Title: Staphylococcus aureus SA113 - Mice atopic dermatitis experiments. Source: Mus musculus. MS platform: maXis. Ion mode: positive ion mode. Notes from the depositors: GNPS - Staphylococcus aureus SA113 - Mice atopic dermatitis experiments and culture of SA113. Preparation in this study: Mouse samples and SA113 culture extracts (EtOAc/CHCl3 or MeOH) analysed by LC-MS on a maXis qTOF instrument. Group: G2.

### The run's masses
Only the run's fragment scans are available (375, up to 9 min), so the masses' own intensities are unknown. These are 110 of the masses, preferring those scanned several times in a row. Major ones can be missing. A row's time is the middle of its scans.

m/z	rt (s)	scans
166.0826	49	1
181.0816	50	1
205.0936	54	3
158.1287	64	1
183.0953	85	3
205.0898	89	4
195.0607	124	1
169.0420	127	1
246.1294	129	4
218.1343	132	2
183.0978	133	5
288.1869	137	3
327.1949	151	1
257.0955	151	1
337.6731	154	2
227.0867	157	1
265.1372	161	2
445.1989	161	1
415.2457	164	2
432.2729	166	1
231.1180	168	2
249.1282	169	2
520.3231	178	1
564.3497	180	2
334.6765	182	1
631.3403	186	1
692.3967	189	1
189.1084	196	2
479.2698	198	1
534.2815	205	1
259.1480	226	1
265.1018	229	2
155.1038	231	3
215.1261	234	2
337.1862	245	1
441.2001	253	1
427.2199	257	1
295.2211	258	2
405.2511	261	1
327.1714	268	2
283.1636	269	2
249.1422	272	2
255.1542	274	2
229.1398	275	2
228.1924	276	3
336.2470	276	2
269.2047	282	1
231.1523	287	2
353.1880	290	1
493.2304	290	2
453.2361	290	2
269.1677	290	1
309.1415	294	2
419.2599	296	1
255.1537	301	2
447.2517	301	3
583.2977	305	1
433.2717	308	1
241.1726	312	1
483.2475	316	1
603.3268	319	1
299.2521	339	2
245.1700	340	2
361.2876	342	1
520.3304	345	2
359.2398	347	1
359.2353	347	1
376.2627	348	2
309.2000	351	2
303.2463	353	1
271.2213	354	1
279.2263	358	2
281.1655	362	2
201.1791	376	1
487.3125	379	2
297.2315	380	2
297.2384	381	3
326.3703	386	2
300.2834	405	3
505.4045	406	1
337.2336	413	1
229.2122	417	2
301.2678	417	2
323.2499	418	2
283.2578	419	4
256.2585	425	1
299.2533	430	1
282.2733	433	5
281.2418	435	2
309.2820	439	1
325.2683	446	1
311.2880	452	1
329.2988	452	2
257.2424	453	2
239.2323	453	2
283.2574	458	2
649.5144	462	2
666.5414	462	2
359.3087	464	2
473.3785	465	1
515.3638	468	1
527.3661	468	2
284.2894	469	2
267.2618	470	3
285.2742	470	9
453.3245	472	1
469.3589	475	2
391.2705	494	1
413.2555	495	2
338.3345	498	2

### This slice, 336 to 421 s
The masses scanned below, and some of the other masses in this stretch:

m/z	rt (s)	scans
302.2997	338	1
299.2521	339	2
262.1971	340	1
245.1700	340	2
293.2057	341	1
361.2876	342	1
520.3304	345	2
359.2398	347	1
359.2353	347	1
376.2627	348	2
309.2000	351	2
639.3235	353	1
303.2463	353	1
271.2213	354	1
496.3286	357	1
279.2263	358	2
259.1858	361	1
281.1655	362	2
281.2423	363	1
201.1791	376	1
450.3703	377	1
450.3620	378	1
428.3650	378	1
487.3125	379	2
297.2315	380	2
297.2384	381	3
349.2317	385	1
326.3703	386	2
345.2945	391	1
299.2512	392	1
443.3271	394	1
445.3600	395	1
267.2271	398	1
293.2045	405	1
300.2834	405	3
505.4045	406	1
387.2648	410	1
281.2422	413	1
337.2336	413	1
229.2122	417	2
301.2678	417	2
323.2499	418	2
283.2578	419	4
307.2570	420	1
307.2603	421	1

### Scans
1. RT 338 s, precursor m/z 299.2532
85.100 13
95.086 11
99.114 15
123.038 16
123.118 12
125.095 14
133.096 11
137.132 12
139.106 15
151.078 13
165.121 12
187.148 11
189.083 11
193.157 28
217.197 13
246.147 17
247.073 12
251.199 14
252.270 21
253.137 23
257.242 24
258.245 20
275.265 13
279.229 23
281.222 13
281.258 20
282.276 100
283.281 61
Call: Low-mass fragments fit 123.118 C9H15+, 95.086 C7H11+. Formula: undetermined. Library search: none.

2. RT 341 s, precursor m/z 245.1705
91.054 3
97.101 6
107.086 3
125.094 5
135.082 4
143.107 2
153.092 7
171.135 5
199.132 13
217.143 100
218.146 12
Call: [M+H]+ of C13H24O4, probably Diethyl azelate, CCOC(=O)CCCCCCCC(=O)OCC. Class: Fatty Acyls.
Fragment ions:
  97.101 C7H13+
  199.132 C11H19O3+ (C2H6O lost)
  217.143 C11H21O4+ (C2H4 lost)
Possible structures for C13H24O4 [M+H]+ (probability):
  Diethyl azelate, CCOC(=O)CCCCCCCC(=O)OCC (0.82)
  something else (0.18)

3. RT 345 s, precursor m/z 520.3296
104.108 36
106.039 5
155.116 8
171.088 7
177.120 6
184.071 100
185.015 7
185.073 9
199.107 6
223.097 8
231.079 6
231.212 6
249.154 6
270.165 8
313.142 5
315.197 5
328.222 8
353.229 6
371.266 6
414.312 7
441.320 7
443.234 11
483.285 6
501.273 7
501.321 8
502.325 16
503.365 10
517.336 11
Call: Neutral losses: H2O to 502.325. Low-mass fragments fit 104.108 C5H14NO+. Often a marker: 104.108 (choline); isomers are possible. Formula: undetermined. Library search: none.

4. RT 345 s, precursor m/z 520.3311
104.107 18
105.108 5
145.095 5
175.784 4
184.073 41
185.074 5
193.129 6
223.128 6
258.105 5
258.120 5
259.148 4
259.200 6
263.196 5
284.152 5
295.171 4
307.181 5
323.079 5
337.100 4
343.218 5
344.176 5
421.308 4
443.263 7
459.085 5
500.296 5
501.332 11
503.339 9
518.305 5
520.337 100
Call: Tentative composition C26H51NO7P+. A better scan would help confirm this.

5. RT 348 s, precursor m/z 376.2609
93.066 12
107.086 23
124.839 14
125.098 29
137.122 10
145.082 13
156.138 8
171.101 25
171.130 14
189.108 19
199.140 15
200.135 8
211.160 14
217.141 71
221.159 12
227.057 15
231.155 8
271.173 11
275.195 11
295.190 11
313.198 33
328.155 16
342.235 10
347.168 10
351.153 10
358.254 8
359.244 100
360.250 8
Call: Low-mass fragments fit 125.098 C8H13O+, 107.086 C8H11+. Formula: undetermined. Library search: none.

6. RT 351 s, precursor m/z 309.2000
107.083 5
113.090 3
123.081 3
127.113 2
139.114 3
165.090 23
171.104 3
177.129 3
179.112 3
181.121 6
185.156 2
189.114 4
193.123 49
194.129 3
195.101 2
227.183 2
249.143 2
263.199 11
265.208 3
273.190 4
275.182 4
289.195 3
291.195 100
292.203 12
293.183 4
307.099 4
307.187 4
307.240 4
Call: Likely formula C18H28O4 ([M+H]+, ion C18H29O4+).
Fragment ions:
  165.090 C10H13O2+
  181.121 C11H17O2+
  189.114 C9H17O4+
  193.123 C12H17O2+
  263.199 C17H27O2+ (CH2O2 lost)
  291.195 C18H27O3+ (H2O lost)

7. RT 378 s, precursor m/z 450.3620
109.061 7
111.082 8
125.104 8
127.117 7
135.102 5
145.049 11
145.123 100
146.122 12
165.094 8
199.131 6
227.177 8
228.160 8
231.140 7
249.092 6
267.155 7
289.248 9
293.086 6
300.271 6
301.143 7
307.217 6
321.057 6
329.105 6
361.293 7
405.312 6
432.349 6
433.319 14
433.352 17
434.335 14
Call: Low-mass fragments fit 135.102 C6H15O3+, 111.082 C7H11O+. Candidate ion formulas, none certain: C26H48N3O3+, score 0.12. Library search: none.

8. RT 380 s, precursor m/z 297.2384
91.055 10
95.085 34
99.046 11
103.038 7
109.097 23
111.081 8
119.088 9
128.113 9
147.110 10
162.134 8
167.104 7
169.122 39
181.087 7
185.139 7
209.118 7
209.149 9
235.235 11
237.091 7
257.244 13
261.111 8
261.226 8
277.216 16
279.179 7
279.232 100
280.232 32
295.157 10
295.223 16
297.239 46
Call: Tentative composition C18H33O3+. A better scan would help confirm this.
Fragment ions:
  91.055 C7H7+
  95.085 C7H11+
  103.038 C4H7O3+
  111.081 C7H11O+
  169.122 C10H17O2+
  279.232 C18H31O2+ (H2O lost)

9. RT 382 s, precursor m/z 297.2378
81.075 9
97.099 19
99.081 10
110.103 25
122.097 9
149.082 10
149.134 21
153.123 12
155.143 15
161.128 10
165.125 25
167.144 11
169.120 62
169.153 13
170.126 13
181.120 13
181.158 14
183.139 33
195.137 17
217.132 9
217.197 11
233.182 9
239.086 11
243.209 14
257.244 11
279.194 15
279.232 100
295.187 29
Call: Tentative composition C18H33O3+. A better scan would help confirm this.

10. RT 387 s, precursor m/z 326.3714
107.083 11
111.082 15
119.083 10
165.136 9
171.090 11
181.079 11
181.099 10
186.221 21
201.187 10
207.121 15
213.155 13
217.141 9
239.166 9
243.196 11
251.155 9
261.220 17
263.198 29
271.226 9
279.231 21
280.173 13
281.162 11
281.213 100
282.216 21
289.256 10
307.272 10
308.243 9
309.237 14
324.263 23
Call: Low-mass fragments fit 111.082 C7H11O+. Formula: undetermined. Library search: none.

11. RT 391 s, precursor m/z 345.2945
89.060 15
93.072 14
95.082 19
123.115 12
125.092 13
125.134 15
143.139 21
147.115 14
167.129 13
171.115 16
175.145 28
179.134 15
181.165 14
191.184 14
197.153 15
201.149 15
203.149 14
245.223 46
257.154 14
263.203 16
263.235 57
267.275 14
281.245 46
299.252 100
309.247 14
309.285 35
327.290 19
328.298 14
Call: Low-mass fragments fit 125.134 C9H17+, 89.060 C4H9O2+. Often a marker: 89.060 (polyethylene glycol unit); isomers are possible. Formula: undetermined. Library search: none.

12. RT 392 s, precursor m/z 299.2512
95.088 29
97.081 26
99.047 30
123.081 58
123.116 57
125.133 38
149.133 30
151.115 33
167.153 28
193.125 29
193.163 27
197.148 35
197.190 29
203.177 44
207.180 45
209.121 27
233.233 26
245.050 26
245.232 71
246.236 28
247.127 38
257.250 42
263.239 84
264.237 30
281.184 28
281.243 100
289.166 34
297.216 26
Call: Neutral losses: H2O to 281.243. Low-mass fragments fit 125.133 C9H17+. Formula: undetermined. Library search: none.

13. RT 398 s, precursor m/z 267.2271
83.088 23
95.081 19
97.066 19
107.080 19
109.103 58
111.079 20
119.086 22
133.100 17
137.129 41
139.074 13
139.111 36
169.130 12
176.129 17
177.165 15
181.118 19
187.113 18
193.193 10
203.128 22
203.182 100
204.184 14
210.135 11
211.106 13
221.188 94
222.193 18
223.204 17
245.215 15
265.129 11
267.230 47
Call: Tentative composition C17H31O2+. A better scan would help confirm this.

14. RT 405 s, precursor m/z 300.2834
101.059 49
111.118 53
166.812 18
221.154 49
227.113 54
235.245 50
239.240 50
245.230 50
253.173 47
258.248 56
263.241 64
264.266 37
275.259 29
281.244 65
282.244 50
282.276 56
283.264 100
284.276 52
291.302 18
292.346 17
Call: Neutral losses: H2O to 282.276, 2 H2O to 264.266. Formula: undetermined. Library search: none.

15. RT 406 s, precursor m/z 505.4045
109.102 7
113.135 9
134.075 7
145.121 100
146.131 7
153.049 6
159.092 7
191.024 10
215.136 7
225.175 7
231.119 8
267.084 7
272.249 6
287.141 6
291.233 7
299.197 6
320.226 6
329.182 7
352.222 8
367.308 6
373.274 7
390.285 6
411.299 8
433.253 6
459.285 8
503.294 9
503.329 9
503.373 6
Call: Low-mass fragments fit 146.131 C6H16N3O+, 109.102 C8H13+. Formula: undetermined. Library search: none.

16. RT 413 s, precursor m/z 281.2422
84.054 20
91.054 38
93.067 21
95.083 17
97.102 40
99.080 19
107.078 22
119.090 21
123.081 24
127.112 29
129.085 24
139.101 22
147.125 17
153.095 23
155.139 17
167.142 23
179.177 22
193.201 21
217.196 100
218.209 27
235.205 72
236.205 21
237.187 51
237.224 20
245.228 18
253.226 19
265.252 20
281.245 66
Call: Neutral losses: C2H6O to 235.205. Formula: undetermined. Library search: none.

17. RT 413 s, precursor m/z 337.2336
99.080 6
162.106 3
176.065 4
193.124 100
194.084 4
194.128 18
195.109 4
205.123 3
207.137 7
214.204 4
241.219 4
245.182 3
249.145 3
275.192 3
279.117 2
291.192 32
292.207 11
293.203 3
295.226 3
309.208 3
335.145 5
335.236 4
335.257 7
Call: Tentative composition C20H33O4+. A better scan would help confirm this.
Fragment ions:
  99.080 C6H11O+
  193.124 C12H17O2+
  207.137 C13H19O2+

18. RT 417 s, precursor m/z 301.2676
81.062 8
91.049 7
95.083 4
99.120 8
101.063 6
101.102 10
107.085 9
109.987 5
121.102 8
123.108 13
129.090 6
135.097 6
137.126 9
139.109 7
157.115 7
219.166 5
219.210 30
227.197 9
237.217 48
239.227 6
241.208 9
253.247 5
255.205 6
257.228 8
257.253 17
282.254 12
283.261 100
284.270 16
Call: Neutral losses: H2O to 283.261. Low-mass fragments fit 121.102 C9H13+. Formula: undetermined. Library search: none.

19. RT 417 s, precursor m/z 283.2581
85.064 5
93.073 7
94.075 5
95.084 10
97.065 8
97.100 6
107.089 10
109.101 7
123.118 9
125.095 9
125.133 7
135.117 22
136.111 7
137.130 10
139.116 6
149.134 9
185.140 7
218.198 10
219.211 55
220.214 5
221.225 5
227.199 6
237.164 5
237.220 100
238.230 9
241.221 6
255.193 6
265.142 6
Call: Neutral losses: C2H6O to 237.220. Formula: undetermined. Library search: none.

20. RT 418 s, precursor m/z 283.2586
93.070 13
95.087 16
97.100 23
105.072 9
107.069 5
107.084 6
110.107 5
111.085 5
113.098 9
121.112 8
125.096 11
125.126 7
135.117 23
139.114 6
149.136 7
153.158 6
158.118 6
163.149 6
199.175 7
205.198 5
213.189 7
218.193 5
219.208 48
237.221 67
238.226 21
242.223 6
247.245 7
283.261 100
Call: Tentatively the lipid FA 16:1 ethyl ester (C18H34O2, [M+H]+).
Fragment ions:
  93.070 C7H9+
  95.087 C7H11+
  97.100 C7H13+
  113.098 C7H13O+
  125.096 C8H13O+
  135.117 C10H15+
  237.221 C16H29O+ (C2H6O lost)
  247.245 C18H31+ (2 H2O lost)
  283.261 C18H35O2+ precursor

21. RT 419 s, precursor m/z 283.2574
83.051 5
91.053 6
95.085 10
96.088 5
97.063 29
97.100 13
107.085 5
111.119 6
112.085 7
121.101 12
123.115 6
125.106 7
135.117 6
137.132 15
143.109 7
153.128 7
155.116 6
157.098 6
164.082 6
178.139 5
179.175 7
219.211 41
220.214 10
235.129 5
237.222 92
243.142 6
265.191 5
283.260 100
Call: Formula: undetermined. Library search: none.

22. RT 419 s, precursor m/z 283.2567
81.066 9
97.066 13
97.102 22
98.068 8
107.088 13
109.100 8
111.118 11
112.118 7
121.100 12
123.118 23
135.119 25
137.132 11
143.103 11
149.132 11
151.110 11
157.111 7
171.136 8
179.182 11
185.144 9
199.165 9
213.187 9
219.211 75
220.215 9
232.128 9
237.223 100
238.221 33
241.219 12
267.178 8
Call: Formula: undetermined. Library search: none.

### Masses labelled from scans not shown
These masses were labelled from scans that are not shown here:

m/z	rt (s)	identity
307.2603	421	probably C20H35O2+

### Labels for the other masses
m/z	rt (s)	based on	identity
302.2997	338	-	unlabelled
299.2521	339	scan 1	unlabelled
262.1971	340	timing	probably [M+NH4]+ of the molecule that gives 245.1700 (likely Diethyl azelate), usually a lab contaminant
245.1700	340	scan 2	likely Diethyl azelate, C13H24O4 [M+H]+, usually a lab contaminant
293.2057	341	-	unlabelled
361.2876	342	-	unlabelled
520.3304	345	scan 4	tentatively C26H51NO7P+
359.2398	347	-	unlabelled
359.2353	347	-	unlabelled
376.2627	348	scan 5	unlabelled
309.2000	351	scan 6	probably C18H28O4 [M+H]+
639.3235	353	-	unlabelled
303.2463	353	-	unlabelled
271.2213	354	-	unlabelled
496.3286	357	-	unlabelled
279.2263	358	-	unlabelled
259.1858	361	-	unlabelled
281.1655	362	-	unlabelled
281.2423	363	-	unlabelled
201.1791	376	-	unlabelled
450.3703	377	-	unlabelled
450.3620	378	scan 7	unlabelled
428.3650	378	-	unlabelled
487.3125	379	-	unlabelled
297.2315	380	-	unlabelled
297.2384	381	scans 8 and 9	tentatively C18H33O3+
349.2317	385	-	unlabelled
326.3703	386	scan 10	unlabelled
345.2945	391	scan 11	unlabelled
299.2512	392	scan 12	unlabelled
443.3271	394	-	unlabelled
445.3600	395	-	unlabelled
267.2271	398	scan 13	tentatively C17H31O2+
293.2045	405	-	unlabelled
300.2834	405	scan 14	unlabelled
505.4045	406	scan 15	unlabelled
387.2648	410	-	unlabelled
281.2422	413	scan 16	unlabelled
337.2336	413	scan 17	tentatively C20H33O4+
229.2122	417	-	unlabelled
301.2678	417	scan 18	unlabelled
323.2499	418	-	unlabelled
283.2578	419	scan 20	tentatively FA 16:1 ethyl ester, C18H34O2 [M+H]+
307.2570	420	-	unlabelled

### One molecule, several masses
- At 340 s, 2 masses probably come from one molecule, likely Diethyl azelate (C13H24O4), usually a lab contaminant: 245.1700 [M+H]+ and 262.1971 [M+NH4]+.